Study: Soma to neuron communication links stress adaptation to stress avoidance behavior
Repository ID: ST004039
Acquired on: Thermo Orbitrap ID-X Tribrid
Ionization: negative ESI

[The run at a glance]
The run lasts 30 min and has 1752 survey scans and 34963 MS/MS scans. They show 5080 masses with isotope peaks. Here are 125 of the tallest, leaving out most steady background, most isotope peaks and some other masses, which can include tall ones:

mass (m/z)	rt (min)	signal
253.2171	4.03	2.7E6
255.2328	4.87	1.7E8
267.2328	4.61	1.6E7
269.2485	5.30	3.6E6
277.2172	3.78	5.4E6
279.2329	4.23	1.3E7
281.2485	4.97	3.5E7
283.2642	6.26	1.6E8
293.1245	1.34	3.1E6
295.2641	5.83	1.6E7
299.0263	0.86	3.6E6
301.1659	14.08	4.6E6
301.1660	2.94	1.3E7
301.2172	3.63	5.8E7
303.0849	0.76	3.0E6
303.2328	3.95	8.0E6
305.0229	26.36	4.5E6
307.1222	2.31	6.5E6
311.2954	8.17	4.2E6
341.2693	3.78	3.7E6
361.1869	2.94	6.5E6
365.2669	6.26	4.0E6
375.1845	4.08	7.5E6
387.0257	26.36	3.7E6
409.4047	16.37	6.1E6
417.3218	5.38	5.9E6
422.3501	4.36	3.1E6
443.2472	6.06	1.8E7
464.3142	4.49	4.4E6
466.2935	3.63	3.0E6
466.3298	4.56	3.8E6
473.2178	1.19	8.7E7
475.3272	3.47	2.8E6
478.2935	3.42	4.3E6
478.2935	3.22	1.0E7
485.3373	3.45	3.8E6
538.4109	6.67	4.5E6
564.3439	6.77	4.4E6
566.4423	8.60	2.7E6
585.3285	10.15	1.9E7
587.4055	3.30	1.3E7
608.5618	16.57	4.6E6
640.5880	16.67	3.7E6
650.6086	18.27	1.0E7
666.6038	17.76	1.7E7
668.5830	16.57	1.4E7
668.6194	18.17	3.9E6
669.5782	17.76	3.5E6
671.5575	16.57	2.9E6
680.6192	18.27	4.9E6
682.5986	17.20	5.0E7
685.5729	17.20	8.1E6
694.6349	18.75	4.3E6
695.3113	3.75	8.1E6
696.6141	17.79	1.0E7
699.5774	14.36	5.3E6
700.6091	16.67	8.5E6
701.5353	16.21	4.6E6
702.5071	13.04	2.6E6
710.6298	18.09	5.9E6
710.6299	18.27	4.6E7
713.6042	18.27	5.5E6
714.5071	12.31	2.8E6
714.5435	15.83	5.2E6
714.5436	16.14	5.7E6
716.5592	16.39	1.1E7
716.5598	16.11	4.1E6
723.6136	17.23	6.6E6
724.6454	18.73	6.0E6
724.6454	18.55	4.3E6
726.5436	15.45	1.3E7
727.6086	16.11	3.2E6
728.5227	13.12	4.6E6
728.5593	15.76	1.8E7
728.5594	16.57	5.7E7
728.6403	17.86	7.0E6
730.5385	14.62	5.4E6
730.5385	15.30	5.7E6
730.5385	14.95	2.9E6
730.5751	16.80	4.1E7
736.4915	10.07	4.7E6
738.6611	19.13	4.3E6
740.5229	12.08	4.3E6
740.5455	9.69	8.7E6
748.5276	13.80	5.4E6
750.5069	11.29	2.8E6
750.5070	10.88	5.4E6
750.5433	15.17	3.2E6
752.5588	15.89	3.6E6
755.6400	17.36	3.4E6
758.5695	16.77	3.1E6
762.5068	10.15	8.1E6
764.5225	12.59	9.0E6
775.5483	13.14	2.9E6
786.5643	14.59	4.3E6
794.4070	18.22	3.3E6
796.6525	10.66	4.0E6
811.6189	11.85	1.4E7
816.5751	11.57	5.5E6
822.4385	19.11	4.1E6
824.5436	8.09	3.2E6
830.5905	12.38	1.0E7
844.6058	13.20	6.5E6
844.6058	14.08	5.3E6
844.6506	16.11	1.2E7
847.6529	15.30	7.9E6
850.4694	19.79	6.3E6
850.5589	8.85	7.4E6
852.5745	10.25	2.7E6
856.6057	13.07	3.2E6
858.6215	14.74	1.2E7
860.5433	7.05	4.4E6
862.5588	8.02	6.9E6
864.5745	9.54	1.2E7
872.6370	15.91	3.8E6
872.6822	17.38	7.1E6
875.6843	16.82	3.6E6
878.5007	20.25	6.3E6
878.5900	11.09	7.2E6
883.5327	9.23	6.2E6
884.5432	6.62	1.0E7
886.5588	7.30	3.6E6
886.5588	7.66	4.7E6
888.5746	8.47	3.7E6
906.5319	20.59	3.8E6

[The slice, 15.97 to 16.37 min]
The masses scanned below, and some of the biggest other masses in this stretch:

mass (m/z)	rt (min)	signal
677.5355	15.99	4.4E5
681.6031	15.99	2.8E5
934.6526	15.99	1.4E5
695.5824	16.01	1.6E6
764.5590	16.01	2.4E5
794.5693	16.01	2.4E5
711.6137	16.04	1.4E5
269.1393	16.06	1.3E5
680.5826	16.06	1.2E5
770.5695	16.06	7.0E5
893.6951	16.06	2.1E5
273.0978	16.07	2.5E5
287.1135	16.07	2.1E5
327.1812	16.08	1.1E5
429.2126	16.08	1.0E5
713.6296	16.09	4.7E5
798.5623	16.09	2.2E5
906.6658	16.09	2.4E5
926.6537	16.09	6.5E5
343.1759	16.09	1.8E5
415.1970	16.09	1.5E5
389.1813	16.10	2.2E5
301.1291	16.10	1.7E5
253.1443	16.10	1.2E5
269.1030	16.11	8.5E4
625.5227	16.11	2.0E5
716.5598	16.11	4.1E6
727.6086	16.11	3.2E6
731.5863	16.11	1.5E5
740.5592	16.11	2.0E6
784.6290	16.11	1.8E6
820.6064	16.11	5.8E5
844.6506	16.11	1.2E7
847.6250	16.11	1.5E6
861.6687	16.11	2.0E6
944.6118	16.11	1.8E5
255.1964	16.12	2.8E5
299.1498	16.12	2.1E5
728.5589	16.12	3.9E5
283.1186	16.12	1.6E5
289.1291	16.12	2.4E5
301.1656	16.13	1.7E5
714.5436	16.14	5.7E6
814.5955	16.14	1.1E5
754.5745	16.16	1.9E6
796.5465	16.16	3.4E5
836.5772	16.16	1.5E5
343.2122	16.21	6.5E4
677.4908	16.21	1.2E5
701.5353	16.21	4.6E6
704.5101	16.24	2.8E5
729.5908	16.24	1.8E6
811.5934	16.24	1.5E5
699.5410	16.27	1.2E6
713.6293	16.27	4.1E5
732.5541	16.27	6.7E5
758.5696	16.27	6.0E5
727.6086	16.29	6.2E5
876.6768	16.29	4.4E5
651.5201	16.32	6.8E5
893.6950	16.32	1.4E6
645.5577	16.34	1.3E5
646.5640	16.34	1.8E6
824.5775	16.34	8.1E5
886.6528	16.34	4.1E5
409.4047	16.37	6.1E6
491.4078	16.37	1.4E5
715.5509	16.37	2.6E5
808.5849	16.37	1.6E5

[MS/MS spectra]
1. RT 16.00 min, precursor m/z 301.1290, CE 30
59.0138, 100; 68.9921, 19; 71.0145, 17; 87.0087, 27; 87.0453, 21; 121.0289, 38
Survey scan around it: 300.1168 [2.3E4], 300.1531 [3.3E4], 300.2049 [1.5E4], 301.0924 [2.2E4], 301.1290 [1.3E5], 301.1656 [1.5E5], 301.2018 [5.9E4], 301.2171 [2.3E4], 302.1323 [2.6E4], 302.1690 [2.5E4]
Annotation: Tentative composition C14H21O7-. The spectrum may be mixed.
Peak assignments:
- 59.0138 = C2H3O2-
- 71.0145 = C3H3O2-
- 87.0087 = C3H3O3-
- 87.0453 = C4H7O2-
- 121.0289 = C7H5O2-

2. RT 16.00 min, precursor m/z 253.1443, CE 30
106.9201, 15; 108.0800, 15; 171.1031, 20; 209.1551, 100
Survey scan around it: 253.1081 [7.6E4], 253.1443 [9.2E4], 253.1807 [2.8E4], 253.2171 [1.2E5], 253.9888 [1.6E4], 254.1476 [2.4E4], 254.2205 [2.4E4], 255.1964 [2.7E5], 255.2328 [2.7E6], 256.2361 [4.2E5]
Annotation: C14H21O4-; most likely C14H22O4 as [M-H]-. No structure assigned. The spectrum may be mixed.
Chance of each structure for C14H22O4 [M-H]-:
- C=C1C(=O)OC(CCCCCCCC)C1C(=O)O (0.26)
- 4-methyl-2-octyl-5-oxo-2H-furan-3-carboxylic acid, CCCCCCCCC1OC(=O)C(C)=C1C(=O)O (0.05)
- not listed (0.69)
Peak assignments:
- 171.1031 = C9H15O3- loss of C5H6O
- 209.1551 = C13H21O2- loss of CO2

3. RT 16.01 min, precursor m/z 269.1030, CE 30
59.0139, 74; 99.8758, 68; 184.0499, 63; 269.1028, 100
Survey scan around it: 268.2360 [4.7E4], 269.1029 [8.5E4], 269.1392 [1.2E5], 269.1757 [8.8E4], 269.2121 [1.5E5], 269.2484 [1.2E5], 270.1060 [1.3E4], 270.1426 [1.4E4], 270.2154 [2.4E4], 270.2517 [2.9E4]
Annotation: Tentative composition C13H17O6-. This scan alone may not settle the call. The spectrum may be mixed.

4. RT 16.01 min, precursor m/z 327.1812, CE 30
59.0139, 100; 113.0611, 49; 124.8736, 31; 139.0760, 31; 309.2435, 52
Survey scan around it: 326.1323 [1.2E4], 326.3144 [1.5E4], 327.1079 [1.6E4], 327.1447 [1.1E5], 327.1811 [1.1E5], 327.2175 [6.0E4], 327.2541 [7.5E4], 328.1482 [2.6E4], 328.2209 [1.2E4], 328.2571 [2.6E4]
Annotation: Tentative composition C17H27O6-. The spectrum may be mixed.
Peak assignments:
- 59.0139 = C2H3O2-
- 113.0611 = C6H9O2-
- 139.0760 = C8H11O2-

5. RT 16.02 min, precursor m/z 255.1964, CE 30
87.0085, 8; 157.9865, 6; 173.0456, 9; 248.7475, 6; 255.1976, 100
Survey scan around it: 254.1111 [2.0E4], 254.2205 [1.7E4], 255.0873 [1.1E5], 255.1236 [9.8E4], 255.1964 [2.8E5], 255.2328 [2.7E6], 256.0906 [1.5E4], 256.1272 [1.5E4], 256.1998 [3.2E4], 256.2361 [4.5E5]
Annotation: Tentative composition C15H27O3-. The spectrum may be mixed.

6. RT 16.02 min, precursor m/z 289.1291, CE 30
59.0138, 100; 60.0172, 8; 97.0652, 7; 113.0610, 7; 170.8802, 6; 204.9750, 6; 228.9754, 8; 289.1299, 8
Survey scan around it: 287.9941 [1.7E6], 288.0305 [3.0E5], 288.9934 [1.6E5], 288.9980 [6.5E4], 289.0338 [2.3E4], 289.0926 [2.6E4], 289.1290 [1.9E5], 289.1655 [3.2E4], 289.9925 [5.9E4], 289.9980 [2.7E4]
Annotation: Tentative composition C13H21O7-. This scan alone may not settle the call. The spectrum may be mixed.
Peak assignments:
- 59.0138 = C2H3O2-
- 97.0652 = C6H9O-
- 113.0610 = C6H9O2-
- 289.1299 = C13H21O7- precursor

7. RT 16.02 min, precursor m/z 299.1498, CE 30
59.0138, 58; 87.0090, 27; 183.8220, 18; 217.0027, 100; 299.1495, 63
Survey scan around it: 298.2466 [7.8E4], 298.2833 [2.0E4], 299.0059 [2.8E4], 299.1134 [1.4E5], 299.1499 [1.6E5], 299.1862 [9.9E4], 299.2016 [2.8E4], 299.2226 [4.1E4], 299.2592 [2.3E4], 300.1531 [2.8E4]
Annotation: Composition C15H23O6-; not identified further. This scan alone may not settle the call. The spectrum may be mixed.

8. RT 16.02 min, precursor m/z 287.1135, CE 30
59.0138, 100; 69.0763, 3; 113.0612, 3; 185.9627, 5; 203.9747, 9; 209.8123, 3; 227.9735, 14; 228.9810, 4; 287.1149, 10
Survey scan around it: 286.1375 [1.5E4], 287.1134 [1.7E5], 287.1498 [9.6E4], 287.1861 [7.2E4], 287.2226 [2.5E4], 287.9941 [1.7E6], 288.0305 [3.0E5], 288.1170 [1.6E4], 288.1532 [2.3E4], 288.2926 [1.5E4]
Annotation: Tentative composition C13H19O7-. The spectrum may be mixed.
Peak assignments:
- 59.0138 = C2H3O2-
- 287.1149 = C13H19O7- precursor

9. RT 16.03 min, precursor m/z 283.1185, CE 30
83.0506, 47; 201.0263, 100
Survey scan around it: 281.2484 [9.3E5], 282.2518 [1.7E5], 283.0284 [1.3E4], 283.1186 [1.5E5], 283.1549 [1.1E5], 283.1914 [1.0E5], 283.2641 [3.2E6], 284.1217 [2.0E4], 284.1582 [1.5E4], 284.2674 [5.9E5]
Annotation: Tentative composition C14H19O6-. This scan alone may not settle the call. The spectrum may be mixed.

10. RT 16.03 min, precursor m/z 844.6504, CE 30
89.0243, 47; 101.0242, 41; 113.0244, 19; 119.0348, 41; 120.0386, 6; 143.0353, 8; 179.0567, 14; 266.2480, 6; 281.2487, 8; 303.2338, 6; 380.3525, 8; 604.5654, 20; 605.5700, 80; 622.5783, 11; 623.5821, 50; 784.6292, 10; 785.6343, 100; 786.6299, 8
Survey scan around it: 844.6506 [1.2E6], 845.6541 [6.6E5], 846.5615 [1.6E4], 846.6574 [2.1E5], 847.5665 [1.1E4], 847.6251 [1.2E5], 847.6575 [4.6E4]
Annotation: C47H90NO11-; most likely C45H87NO9 as [M+CH3COO]-. No structure assigned.

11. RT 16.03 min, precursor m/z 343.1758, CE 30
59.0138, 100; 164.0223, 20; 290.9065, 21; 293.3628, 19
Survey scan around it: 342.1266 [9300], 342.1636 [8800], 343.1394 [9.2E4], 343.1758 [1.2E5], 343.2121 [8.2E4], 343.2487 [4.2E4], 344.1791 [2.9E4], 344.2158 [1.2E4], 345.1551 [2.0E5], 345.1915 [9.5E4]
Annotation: Tentative composition C17H27O7-. The spectrum may be mixed.
Peak assignments:
- 59.0138 = C2H3O2-

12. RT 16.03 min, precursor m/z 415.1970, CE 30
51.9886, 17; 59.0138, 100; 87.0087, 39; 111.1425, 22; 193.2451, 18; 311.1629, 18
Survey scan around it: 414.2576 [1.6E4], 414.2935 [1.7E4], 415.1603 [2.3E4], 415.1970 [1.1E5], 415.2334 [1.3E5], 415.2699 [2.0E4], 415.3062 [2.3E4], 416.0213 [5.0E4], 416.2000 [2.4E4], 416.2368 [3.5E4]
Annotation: Composition C20H31O9-; not identified further. This scan alone may not settle the call. The spectrum may be mixed.
Peak assignments:
- 59.0138 = C2H3O2-
- 87.0087 = C3H3O3-

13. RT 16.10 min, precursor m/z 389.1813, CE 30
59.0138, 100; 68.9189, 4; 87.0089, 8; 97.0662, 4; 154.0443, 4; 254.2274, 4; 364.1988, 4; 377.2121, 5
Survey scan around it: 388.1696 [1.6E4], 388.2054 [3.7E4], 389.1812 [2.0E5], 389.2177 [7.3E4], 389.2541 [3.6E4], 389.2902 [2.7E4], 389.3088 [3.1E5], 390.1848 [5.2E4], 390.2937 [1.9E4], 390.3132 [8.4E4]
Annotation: Composition C18H29O9-; not identified further.
Peak assignments:
- 59.0138 = C2H3O2-
- 87.0089 = C3H3O3-

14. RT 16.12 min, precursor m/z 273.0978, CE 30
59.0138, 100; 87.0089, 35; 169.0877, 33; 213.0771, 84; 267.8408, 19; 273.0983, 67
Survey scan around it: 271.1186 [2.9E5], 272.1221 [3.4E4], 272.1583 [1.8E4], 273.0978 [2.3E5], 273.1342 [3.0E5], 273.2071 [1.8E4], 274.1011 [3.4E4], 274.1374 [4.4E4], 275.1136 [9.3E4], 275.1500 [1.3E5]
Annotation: Composition C12H17O7-; not identified further.
Peak assignments:
- 59.0138 = C2H3O2-
- 87.0089 = C3H3O3-
- 169.0877 = C9H13O3-
- 213.0771 = C10H13O5- loss of C2H4O2
- 273.0983 = C12H17O7- precursor

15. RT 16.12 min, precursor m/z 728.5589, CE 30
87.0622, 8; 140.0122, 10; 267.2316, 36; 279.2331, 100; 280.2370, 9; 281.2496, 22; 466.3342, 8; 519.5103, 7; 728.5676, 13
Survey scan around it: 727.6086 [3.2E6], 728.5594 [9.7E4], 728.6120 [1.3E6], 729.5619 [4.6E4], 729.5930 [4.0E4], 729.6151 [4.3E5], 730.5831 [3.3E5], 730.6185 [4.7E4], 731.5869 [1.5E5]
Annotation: C41H79NO7P-; most likely C41H80NO7P as [M-H]-. No structure assigned.
Peak assignments:
- 140.0122 = C2H7NO4P-
- 279.2331 = C18H31O2-
- 728.5676 = C41H79NO7P- precursor

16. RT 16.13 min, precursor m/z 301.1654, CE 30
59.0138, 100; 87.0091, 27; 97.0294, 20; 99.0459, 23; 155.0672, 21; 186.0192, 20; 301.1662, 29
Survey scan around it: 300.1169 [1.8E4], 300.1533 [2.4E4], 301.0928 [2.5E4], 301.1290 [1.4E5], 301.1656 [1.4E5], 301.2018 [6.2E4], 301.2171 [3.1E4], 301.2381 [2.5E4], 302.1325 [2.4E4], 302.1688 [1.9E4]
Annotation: Composition C15H25O6-; not identified further.
Peak assignments:
- 59.0138 = C2H3O2-
- 87.0091 = C3H3O3-
- 97.0294 = C5H5O2-
- 99.0459 = C5H7O2-
- 301.1662 = C15H25O6- precursor

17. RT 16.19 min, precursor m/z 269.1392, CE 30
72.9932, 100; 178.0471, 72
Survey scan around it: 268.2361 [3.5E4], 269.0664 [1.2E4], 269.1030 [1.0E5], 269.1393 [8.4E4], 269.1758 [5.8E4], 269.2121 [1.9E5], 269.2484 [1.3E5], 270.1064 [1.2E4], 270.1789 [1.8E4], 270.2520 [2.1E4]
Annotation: Composition C14H21O5-; not identified further. This scan alone may not settle the call. The spectrum may be mixed.
Peak assignments:
- 72.9932 = C2HO3-

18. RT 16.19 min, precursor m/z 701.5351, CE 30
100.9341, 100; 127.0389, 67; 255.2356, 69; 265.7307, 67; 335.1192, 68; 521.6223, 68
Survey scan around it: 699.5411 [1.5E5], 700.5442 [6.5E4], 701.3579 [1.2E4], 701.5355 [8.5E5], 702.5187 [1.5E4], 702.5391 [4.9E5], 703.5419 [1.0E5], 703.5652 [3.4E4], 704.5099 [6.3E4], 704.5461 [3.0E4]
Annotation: Tentative composition C43H73O7-. This scan alone may not settle the call. Much of the strong signal is not assigned to this ion.

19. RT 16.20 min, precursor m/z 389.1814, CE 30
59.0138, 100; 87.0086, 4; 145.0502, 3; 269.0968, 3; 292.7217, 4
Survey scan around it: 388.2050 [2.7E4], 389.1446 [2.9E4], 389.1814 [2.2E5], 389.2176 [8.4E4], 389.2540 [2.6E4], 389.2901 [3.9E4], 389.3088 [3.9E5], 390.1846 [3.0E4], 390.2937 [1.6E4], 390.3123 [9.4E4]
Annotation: Tentative composition C18H29O9-. The spectrum may be mixed.
Peak assignments:
- 59.0138 = C2H3O2-
- 87.0086 = C3H3O3-

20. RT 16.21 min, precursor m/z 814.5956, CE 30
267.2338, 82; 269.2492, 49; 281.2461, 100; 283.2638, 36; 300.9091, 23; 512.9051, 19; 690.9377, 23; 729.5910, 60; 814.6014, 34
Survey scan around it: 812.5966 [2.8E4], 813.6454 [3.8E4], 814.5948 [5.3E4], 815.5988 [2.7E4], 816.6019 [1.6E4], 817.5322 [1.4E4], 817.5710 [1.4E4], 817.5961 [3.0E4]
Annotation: Tentative composition C45H85NO9P-.
Peak assignments:
- 267.2338 = C17H31O2-
- 269.2492 = C17H33O2-
- 283.2638 = C18H35O2-
- 729.5910 = C45H79NO6-•
- 814.6014 = C45H85NO9P- precursor

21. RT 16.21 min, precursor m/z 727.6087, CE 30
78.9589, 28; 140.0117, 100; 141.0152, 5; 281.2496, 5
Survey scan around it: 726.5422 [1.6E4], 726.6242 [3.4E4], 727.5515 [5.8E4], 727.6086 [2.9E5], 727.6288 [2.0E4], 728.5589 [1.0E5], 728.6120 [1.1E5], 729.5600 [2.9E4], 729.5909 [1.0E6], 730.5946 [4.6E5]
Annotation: Tentative composition C43H83O8-. This ion alone may not settle the call.
Peak assignments:
- 140.0117 = C6H4O4-•

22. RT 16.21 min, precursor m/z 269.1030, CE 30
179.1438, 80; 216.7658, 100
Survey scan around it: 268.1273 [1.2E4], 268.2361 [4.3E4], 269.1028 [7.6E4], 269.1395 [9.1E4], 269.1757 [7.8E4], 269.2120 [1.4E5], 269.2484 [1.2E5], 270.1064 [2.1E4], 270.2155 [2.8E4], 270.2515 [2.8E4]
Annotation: Tentative composition C13H17O6-. This scan alone may not settle the call. The spectrum may be mixed.

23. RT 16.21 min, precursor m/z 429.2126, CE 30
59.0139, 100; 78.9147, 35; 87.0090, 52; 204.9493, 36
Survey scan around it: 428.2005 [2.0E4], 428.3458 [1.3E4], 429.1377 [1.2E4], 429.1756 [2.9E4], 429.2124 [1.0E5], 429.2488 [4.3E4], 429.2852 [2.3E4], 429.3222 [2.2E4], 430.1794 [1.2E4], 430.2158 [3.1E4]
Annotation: Tentative composition C21H33O9-. This scan alone may not settle the call. The spectrum may be mixed.
Peak assignments:
- 59.0139 = C2H3O2-
- 87.0090 = C3H3O3-

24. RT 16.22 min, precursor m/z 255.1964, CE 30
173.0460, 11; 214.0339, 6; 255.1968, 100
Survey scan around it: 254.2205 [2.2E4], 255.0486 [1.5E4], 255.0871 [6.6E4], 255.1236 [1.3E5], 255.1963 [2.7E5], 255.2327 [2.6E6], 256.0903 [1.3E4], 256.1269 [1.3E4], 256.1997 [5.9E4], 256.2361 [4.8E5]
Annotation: Composition C15H27O3-; not identified further. This scan alone may not settle the call. The spectrum may be mixed.

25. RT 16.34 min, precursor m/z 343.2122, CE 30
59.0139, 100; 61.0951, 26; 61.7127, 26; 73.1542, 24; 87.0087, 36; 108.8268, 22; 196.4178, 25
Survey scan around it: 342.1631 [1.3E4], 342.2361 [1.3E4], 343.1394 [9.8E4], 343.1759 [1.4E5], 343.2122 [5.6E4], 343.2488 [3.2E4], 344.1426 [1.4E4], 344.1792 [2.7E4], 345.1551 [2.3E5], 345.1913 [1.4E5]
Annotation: Composition C18H31O6-; not identified further. The spectrum may be mixed.
Peak assignments:
- 59.0139 = C2H3O2-
- 87.0087 = C3H3O3-

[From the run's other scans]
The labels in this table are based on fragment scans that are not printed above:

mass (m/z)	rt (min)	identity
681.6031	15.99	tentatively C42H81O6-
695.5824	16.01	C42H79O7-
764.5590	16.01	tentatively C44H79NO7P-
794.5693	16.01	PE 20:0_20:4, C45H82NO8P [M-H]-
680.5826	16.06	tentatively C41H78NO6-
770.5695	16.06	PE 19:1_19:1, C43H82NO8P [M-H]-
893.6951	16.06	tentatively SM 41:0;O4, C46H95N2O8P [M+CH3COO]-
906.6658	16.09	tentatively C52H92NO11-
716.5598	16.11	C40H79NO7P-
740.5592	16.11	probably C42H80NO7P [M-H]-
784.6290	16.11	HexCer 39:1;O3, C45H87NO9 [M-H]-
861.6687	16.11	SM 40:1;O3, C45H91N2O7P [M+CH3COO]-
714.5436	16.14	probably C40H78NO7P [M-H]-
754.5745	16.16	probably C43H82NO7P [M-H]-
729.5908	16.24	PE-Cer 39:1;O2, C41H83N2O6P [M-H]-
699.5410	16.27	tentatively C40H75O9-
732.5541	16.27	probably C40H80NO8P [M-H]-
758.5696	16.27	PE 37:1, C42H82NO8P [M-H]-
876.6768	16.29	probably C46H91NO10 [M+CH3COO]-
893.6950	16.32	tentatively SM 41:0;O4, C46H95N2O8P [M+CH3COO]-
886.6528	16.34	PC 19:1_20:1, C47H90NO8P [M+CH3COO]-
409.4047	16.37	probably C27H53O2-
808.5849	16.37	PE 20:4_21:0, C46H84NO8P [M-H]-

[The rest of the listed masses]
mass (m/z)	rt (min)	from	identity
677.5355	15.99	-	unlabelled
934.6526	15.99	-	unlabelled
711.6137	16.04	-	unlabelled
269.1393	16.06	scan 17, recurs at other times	probably C14H21O5- (the spectrum may be mixed) (perhaps background, or a peak's tail)
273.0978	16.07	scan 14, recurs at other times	C12H17O7- (perhaps background, or a peak's tail)
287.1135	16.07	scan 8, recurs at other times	tentatively C13H19O7- (the spectrum may be mixed) (perhaps background, or a peak's tail)
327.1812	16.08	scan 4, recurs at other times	tentatively C17H27O6- (the spectrum may be mixed) (perhaps background, or a peak's tail)
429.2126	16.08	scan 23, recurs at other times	tentatively C21H33O9- (the spectrum may be mixed) (perhaps background, or a peak's tail)
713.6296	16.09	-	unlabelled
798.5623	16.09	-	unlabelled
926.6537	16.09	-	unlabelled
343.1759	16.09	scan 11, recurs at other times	tentatively C17H27O7- (the spectrum may be mixed) (perhaps background, or a peak's tail)
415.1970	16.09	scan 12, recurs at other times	probably C20H31O9- (the spectrum may be mixed) (perhaps background, or a peak's tail)
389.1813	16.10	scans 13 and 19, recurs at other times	C18H29O9- (perhaps background, or a peak's tail)
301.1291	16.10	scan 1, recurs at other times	tentatively C14H21O7- (the spectrum may be mixed) (perhaps background, or a peak's tail)
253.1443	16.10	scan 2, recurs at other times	probably C14H22O4 [M-H]- (the spectrum may be mixed) (perhaps background, or a peak's tail)
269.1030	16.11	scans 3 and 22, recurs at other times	tentatively C13H17O6- (the spectrum may be mixed) (perhaps background, or a peak's tail)
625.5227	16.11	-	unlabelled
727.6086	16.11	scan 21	tentatively C43H83O8-
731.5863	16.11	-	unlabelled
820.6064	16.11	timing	probably [M+Cl]- of the molecule that gives 784.6290 (HexCer 39:1;O3)
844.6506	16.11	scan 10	probably C45H87NO9 [M+CH3COO]-
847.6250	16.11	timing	probably [M+NO3]- of the molecule that gives 784.6290 (HexCer 39:1;O3)
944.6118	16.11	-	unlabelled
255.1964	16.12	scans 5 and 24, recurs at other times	tentatively C15H27O3- (the spectrum may be mixed) (perhaps background, or a peak's tail)
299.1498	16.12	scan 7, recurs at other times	probably C15H23O6- (the spectrum may be mixed) (perhaps background, or a peak's tail)
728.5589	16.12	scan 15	probably C41H80NO7P [M-H]-
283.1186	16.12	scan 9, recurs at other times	tentatively C14H19O6- (the spectrum may be mixed) (perhaps background, or a peak's tail)
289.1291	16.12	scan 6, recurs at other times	tentatively C13H21O7- (the spectrum may be mixed) (perhaps background, or a peak's tail)
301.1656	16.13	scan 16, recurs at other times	C15H25O6- (perhaps background, or a peak's tail)
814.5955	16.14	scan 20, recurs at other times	tentatively C45H85NO9P- (perhaps background, or a peak's tail)
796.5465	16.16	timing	probably [M-H+CH3COONa]- of the molecule that gives 714.5436 (C40H78NO7P)
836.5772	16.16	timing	probably [M-H+CH3COONa]- of the molecule that gives 754.5745 (C43H82NO7P)
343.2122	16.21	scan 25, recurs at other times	C18H31O6- (the spectrum may be mixed) (perhaps background, or a peak's tail)
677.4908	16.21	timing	probably [M+Cl]- of the molecule that gives 701.5353 (tentatively C41H70O5)
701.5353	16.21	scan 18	tentatively C43H73O7- (the spectrum may be mixed), which with 677.4908 and 704.5101 fits [M+CH3COO]- of C41H70O5
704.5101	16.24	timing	probably [M+NO3]- of the molecule that gives 701.5353 (tentatively C41H70O5)
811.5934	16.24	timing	probably [M-H+CH3COONa]- of the molecule that gives 729.5908 (PE-Cer 39:1;O2)
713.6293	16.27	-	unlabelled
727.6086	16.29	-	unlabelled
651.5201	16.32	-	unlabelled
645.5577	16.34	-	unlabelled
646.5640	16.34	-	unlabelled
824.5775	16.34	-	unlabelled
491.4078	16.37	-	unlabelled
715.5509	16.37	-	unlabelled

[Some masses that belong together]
- At 16.11 min, 3 masses probably come from one molecule, HexCer 39:1;O3 (C45H87NO9): 784.6290 [M-H]-, 820.6064 [M+Cl]- and 847.6250 [M+NO3]-.
- At 16.14 min, 2 masses probably come from one molecule, C40H78NO7P: 714.5436 [M-H]- and 796.5465 [M-H+CH3COONa]-.
- At 16.16 min, 2 masses probably come from one molecule, C43H82NO7P: 754.5745 [M-H]- and 836.5772 [M-H+CH3COONa]-.
- At 16.21 min, 3 masses probably come from one molecule, C41H70O5: 701.5353 [M+CH3COO]-, 677.4908 [M+Cl]- and 704.5101 [M+NO3]-.
- At 16.24 min, 2 masses probably come from one molecule, PE-Cer 39:1;O2 (C41H83N2O6P): 729.5908 [M-H]- and 811.5934 [M-H+CH3COONa]-.